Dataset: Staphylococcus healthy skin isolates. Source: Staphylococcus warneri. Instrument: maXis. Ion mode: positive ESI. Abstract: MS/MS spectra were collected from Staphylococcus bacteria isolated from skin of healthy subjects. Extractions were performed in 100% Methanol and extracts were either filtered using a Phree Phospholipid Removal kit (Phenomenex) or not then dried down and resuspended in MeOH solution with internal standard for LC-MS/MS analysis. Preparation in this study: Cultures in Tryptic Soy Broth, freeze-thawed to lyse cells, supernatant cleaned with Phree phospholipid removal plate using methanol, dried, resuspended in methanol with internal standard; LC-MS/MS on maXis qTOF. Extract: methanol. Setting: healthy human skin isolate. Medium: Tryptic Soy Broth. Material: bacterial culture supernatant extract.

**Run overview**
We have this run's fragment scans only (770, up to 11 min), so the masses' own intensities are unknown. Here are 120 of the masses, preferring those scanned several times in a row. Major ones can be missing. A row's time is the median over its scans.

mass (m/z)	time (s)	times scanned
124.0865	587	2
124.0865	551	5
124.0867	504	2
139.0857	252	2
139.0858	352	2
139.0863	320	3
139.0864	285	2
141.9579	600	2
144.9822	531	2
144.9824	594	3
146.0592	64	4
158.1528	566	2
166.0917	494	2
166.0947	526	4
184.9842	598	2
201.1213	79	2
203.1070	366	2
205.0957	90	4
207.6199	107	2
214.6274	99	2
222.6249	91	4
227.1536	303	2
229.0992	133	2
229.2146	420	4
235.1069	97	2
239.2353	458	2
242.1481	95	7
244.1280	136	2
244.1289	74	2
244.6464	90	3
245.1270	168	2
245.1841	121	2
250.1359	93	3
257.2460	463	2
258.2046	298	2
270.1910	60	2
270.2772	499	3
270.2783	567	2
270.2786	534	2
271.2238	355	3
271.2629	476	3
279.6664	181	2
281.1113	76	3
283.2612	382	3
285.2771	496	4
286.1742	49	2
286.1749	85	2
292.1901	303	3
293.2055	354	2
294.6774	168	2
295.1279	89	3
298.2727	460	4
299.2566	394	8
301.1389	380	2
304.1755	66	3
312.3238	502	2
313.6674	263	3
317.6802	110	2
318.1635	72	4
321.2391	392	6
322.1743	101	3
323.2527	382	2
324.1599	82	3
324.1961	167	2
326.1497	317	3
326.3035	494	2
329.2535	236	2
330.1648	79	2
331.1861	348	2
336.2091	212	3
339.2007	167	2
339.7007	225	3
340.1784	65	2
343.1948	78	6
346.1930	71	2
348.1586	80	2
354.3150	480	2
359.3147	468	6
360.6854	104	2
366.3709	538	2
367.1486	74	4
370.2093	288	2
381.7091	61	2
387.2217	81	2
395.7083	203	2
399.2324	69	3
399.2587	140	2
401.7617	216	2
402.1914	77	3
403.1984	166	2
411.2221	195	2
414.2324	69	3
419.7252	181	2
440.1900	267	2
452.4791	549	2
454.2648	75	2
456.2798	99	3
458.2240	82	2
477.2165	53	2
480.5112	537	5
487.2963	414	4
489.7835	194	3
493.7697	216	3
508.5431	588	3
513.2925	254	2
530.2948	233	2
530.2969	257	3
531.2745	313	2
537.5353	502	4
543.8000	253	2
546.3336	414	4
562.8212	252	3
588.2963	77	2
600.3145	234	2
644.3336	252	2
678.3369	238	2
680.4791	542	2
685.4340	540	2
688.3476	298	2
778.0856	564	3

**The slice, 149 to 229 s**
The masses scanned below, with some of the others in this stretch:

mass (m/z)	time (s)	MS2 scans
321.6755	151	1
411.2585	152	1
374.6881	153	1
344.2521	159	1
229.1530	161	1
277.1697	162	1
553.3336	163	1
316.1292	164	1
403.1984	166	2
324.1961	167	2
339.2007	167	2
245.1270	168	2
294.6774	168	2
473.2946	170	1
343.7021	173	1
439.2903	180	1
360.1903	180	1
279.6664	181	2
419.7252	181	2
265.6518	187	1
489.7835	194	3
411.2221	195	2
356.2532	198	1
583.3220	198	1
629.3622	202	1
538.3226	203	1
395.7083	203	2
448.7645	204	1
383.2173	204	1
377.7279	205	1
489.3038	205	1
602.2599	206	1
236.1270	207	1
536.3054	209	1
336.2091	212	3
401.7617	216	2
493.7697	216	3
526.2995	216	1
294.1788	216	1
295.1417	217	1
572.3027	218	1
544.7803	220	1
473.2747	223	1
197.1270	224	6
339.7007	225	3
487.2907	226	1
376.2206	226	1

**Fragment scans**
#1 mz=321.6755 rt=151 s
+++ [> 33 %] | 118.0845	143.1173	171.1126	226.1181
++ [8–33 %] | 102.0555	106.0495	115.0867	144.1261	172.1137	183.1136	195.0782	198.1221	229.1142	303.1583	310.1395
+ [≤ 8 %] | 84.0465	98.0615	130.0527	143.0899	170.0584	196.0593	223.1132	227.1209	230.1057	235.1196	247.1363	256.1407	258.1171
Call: By mass alone: 118.0845 C5H12NO2+, 115.0867 C5H11N2O+, 106.0495 C3H8NO3+, 102.0555 C4H8NO2+, 98.0615 C5H8NO+. No formula scored well. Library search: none.

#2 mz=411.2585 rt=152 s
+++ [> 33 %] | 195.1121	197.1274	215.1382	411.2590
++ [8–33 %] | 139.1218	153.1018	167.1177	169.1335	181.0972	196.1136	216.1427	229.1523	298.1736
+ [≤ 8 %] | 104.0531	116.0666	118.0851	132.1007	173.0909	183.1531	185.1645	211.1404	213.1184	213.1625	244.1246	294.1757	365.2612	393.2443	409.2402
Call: Ion C20H35N4O5+, likely [M+H]+ of C20H34N4O5; structure open.
Assigned peaks:
411.2590 C20H35N4O5+ (precursor)
298.1736 C14H24N3O4+ loss of C6H11NO
229.1523 C11H21N2O3+ loss of C9H14N2O2
215.1382 C10H19N2O3+ loss of C10H16N2O2
213.1625 C16H21+ loss of C4H14N4O5
213.1184 C5H17N4O5+ loss of C15H18
211.1404 C6H19N4O4+
197.1274 C10H17N2O2+
195.1121 C10H15N2O2+
185.1645 C10H21N2O+
181.0972 C9H13N2O2+
173.0909 C7H13N2O3+
169.1335 C9H17N2O+
167.1177 C9H15N2O+
153.1018 C8H13N2O+
139.1218 C8H15N2+
132.1007 C6H14NO2+
118.0851 C5H12NO2+

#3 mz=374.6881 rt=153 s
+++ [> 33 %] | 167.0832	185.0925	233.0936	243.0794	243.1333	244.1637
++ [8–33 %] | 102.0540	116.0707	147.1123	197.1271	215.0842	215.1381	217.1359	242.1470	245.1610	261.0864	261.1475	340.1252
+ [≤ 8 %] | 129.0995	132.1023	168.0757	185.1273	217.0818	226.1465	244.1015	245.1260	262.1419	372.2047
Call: By mass alone: 116.0707 C5H10NO2+, 102.0540 C4H8NO2+. No formula scored well. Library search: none.

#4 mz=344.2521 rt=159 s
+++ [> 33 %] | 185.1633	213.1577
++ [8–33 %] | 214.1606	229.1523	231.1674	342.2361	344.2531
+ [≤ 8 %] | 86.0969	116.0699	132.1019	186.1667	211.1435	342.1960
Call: Tentatively Ile-Val-Leu, CCC(C)C(N)C(=O)NC(C(=O)NC(CC(C)C)C(=O)O)C(C)C or a related isomer (C17H33N3O4, [M+H]+). Class: Polypeptides.
Assigned peaks:
344.2531 C17H34N3O4+ (precursor)
231.1674 C11H23N2O3+ loss of C6H11NO
229.1523 C11H21N2O3+ loss of C6H13NO
213.1577 C11H21N2O2+ loss of C6H13NO2
185.1633 C10H21N2O+ loss of C7H13NO3
132.1019 C6H14NO2+
86.0969 C5H12N+

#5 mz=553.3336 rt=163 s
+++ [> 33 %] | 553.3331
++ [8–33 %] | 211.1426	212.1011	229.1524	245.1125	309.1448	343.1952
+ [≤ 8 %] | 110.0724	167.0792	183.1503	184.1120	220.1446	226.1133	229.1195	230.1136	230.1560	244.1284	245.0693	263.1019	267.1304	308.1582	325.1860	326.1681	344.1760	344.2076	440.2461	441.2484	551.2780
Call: Ion C26H45N6O7+, likely [M+H]+ of C26H44N6O7; structure open.
Assigned peaks:
553.3331 C26H45N6O7+ (precursor)
440.2461 C20H34N5O6+ loss of C6H11NO
309.1448 C15H21N2O5+
244.1284 C10H18N3O4+
230.1136 C9H16N3O4+
229.1524 C11H21N2O3+
226.1133 C5H16N5O5+
220.1446 C12H18N3O+
211.1426 C11H19N2O2+
184.1120 C13H14N+
183.1503 C10H19N2O+

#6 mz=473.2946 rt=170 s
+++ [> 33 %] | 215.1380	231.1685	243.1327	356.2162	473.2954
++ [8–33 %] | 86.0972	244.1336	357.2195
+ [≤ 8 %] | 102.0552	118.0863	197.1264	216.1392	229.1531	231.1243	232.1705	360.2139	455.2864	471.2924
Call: Ion C22H41N4O7+, likely [M+H]+ of C22H40N4O7; structure open.
Assigned peaks:
473.2954 C22H41N4O7+ (precursor)
356.2162 C17H30N3O5+ loss of C5H11NO2
243.1327 C11H19N2O4+
231.1685 C11H23N2O3+
229.1531 C11H21N2O3+
215.1380 C10H19N2O3+
102.0552 C4H8NO2+
86.0972 C5H12N+

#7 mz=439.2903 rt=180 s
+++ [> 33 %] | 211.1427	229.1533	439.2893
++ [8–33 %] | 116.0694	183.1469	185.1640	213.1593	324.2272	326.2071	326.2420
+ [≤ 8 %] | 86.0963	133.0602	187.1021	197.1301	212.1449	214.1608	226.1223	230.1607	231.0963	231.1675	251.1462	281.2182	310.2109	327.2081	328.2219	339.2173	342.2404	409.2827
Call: Ion C22H39N4O5+, likely [M+H]+ of C22H38N4O5; structure open.
Assigned peaks:
439.2893 C22H39N4O5+ (precursor)
409.2827 C21H37N4O4+ loss of CH2O
342.2404 C17H32N3O4+ loss of C5H7NO
328.2219 C16H30N3O4+ loss of C6H9NO
326.2420 C17H32N3O3+ loss of C5H7NO2
324.2272 C17H30N3O3+ loss of C5H9NO2
310.2109 C16H28N3O3+ loss of C6H11NO2
281.2182 C11H29N4O4+ loss of C11H10O
231.1675 C11H23N2O3+
231.0963 C9H15N2O5+
229.1533 C11H21N2O3+
226.1223 C15H16NO+
213.1593 C11H21N2O2+
211.1427 C11H19N2O2+
185.1640 C10H21N2O+
183.1469 C10H19N2O+
133.0602 C4H9N2O3+
116.0694 C5H10NO2+
86.0963 C5H12N+
Structure candidates for C22H38N4O5 [M+H]+, most likely first:
CCC(C)C(N)C(=O)N1CCCC1C(=O)NC(CC(C)C)C(=O)N1CCCC1C(=O)O (in silico) 7%
CC(C)CC(N)C(=O)N1CCCC1C(=O)NC(CC(C)C)C(=O)N1CCCC1C(=O)O (in silico) 6%
CCC(C)C(NC(=O)C1CCCN1C(=O)C(N)CC(C)C)C(=O)N1CCCC1C(=O)O (in silico) 4%
something else 83%

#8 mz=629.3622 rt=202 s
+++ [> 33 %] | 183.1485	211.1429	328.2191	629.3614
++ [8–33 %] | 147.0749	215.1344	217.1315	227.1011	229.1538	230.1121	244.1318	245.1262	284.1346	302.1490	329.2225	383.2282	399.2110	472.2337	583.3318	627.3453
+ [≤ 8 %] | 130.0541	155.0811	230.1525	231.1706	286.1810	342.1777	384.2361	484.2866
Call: Ion C32H49N6O7+, likely [M+H]+ of C32H48N6O7; structure open. Class: Polypeptides. A better scan would help confirm this.
Assigned peaks:
629.3614 C32H49N6O7+ (precursor)
484.2866 C26H38N5O4+ loss of C6H11NO3
472.2337 C26H34NO7+ loss of C6H15N5
286.1810 C18H24NO2+
284.1346 C11H18N5O4+
244.1318 C15H18NO2+
231.1706 C11H23N2O3+
230.1525 C15H20NO+
230.1121 C9H16N3O4+
229.1538 C11H21N2O3+
211.1429 C11H19N2O2+
183.1485 C10H19N2O+
155.0811 C7H11N2O2+
Structure candidates for C32H48N6O7 [M+H]+, most likely first:
CCC(C)C(NC(=O)C1CCCN1C(=O)C(Cc1ccccc1)NC(=O)C1CCCN1C(=O)CN)C(=O)NC(C(=O)O)C(C)C 27%
CC(C)CC(NC(=O)C1CCCN1C(=O)C(Cc1ccccc1)NC(=O)C1CCCN1C(=O)CN)C(=O)NC(C(=O)O)C(C)C (in silico) 3%
something else 70%

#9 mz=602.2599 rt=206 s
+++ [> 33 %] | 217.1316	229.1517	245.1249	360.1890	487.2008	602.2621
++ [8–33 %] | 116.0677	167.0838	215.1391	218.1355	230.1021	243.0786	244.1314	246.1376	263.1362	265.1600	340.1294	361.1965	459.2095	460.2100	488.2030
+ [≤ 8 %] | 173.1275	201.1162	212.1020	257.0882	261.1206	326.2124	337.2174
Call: Ion C29H40N5O7S+, likely [M+H]+ of C29H39N5O7S; structure open.
Assigned peaks:
602.2621 C29H40N5O7S+ (precursor)
246.1376 C9H20N5OS+
245.1249 C9H17N4O4+
229.1517 C11H21N2O3+
215.1391 C10H19N2O3+
212.1020 C9H14N3O3+
201.1162 C8H17N4S+
173.1275 C8H17N2O2+
Structure candidates for C29H39N5O7S [M+H]+, most likely first:
CSCCC(NC(=O)C1CCC(=O)N1)C(=O)N1CCCC1C(=O)NC(Cc1ccccc1)C(=O)N1CCCC1C(=O)O (in silico) 15%
something else 85%

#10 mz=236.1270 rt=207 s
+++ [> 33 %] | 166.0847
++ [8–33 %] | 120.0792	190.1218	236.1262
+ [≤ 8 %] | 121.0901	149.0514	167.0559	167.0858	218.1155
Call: Ion formula probably C13H18NO3+. Class: Carboxylic acids and derivatives.
Assigned peaks:
236.1262 C13H18NO3+ (precursor)
190.1218 C12H16NO+ loss of CH2O2
166.0847 C9H12NO2+ loss of C4H6O
120.0792 C8H10N+ loss of C5H8O3
Structure candidates for C13H17NO3 [M+H]+, most likely first:
2-(2-methylpropanoylamino)-3-phenylpropanoic acid, CC(C)C(=O)NC(Cc1ccccc1)C(=O)O 29%
Phe-C4:0, CCCC(=O)NC(Cc1ccccc1)C(=O)O 16%
something else 55%

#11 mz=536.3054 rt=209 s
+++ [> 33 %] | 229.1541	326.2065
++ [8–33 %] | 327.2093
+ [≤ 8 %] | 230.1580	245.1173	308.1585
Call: Ion C26H42N5O7+, likely [M+H]+ of C26H41N5O7; structure open.
Assigned peaks:
245.1173 C15H17O3+
229.1541 C11H21N2O3+
Structure candidates for C26H41N5O7 [M+H]+, most likely first:
CCC(C)C(NC(=O)C1CCCN1C(=O)C1CCCN1C(=O)C(NC(=O)C1CCC(=O)N1)C(C)C)C(=O)O (in silico) 10%
CC(C)CC(NC(=O)C1CCCN1C(=O)C1CCCN1C(=O)C(NC(=O)C1CCC(=O)N1)C(C)C)C(=O)O (in silico) 6%
something else 84%

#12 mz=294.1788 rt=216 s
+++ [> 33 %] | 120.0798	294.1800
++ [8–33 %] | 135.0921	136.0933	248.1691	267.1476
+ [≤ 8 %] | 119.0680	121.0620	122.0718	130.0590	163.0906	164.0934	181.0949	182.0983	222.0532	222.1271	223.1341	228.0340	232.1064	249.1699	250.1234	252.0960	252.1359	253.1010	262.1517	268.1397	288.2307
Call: Ion formula probably C15H24N3O3+.
Assigned peaks:
294.1800 C15H24N3O3+ (precursor)
262.1517 C14H20N3O2+ loss of CH4O
252.1359 C12H18N3O3+ loss of C3H6
232.1064 C12H14N3O2+
223.1341 C13H19O3+ loss of C2H5N3
182.0983 C13H12N+
181.0949 C9H13N2O2+ loss of C6H11NO
135.0921 C8H11N2+ loss of C7H13NO3
130.0590 C4H8N3O2+ loss of C11H16O
122.0718 C6H8N3+ loss of C9H16O3
121.0620 C3H9N2O3+ loss of C12H15N
120.0798 C8H10N+ loss of C7H14N2O3

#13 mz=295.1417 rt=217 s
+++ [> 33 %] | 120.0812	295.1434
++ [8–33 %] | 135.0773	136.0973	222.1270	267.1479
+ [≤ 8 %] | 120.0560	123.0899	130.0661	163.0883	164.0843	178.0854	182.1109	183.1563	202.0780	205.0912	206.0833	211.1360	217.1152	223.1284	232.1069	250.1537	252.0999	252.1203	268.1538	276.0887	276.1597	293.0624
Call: Ion C18H19N2O2+, likely [M+H]+ of C18H18N2O2; structure open. A better scan would help confirm this.
Assigned peaks:
295.1434 C18H19N2O2+ (precursor)
267.1479 C17H19N2O+ loss of CO
252.0999 C16H14NO2+ loss of C2H5N
222.1270 C16H16N+ loss of C2H3NO2
178.0854 C10H12NO2+ loss of C8H7N
163.0883 C9H11N2O+ loss of C9H8O
130.0661 C9H8N+ loss of C9H11NO2
123.0899 C7H11N2+ loss of C11H8O2
120.0812 C8H10N+ loss of C10H9NO2

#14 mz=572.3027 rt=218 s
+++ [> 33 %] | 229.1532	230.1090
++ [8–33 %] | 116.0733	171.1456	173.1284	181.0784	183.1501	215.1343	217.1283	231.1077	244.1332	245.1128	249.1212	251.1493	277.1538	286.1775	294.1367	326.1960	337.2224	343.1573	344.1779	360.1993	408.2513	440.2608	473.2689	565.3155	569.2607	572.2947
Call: Mass differences fit C5H8O4 to 440.2608. No formula scored well. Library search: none.

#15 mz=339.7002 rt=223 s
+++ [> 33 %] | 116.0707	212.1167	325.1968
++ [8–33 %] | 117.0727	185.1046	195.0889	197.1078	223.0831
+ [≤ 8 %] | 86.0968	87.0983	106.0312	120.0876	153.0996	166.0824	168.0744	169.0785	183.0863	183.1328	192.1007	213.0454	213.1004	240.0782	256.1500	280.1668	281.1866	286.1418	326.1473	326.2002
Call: By mass alone: 116.0707 C5H10NO2+, 86.0968 C5H12N+. No formula scored well. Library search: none.

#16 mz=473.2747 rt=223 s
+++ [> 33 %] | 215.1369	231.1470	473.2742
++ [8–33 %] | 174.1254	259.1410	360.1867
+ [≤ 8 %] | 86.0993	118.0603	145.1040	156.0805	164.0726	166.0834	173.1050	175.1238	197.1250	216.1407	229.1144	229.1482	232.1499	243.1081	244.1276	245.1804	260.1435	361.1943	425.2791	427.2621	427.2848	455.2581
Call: Ion formula probably C25H37N4O5+.
Assigned peaks:
473.2742 C25H37N4O5+ (precursor)
361.1943 C23H25N2O2+
243.1081 C9H15N4O4+
215.1369 C10H19N2O3+
197.1250 C5H17N4O4+
175.1238 C11H15N2+
156.0805 C11H10N+
118.0603 C3H8N3O2+

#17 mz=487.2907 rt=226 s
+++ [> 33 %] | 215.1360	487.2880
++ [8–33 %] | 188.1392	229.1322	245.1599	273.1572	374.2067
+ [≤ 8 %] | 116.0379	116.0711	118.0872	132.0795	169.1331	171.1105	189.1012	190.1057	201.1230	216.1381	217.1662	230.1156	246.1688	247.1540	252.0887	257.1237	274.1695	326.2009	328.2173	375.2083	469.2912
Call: Ion C26H39N4O5+, likely [M+H]+ of C26H38N4O5; structure open.
Assigned peaks:
487.2880 C26H39N4O5+ (precursor)
257.1237 C10H17N4O4+
246.1688 C12H24NO4+
245.1599 C10H21N4O3+
229.1322 C14H17N2O+
217.1662 C9H21N4O2+
201.1230 C9H17N2O3+
189.1012 C11H13N2O+
188.1392 C8H18N3O2+
171.1105 C8H15N2O2+
169.1331 C9H17N2O+
132.0795 C9H10N+
118.0872 C5H12NO2+
116.0711 C5H10NO2+

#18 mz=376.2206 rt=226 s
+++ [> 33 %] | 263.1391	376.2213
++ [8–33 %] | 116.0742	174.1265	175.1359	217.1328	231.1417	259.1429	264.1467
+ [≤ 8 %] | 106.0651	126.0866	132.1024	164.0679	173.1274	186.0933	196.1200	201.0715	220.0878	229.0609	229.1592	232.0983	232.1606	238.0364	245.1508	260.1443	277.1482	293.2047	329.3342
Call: Ion formula probably C20H30N3O4+. Class: Carboxylic acids and derivatives. A better scan would help confirm this.
Assigned peaks:
376.2213 C20H30N3O4+ (precursor)
263.1391 C14H19N2O3+ loss of C6H11NO
259.1429 C15H19N2O2+ loss of C5H11NO2
229.1592 C16H21O+ loss of C4H9N3O3
217.1328 C13H17N2O+ loss of C7H13NO3
201.0715 C16H9+
186.0933 C12H12NO+ loss of C8H18N2O3
174.1265 C12H16N+
173.1274 C8H17N2O2+
164.0679 C4H10N3O4+
132.1024 C6H14NO2+
106.0651 C7H8N+

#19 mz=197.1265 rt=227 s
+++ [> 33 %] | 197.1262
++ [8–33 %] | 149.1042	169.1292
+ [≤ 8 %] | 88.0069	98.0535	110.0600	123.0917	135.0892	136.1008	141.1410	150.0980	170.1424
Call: Ion formula probably C10H17N2O2+. A better scan would help confirm this.

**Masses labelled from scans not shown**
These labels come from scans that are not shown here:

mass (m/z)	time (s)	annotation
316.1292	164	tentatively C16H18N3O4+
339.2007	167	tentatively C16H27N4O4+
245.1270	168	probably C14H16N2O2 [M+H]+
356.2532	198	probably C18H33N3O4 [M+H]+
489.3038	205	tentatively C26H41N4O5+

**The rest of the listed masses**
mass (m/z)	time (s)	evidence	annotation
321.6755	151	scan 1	unknown
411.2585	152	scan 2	probably C20H34N4O5 [M+H]+
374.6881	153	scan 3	unknown
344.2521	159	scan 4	tentatively Ile-Val-Leu or an isomer, C17H33N3O4 [M+H]+
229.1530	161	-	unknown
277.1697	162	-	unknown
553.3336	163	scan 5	probably C26H44N6O7 [M+H]+
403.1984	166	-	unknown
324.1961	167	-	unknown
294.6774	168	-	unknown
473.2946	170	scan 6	probably C22H40N4O7 [M+H]+
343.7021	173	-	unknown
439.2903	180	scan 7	probably C22H38N4O5 [M+H]+
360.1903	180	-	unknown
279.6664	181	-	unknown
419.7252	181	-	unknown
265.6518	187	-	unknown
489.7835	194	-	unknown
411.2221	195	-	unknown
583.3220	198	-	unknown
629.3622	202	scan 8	probably C32H48N6O7 [M+H]+
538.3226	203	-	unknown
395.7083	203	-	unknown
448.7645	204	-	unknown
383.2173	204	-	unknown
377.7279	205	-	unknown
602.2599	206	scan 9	probably C29H39N5O7S [M+H]+
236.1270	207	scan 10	tentatively C13H18NO3+
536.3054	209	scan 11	probably C26H41N5O7 [M+H]+
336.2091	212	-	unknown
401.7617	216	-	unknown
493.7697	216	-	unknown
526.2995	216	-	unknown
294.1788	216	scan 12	tentatively C15H24N3O3+
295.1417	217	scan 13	probably C18H18N2O2 [M+H]+
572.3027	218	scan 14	unknown
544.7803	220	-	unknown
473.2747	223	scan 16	tentatively C25H37N4O5+
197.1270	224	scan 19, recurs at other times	tentatively C10H17N2O2+ (perhaps background, or a peak's tail)
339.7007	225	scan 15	unknown
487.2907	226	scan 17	probably C26H38N4O5 [M+H]+
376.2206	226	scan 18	tentatively C20H30N3O4+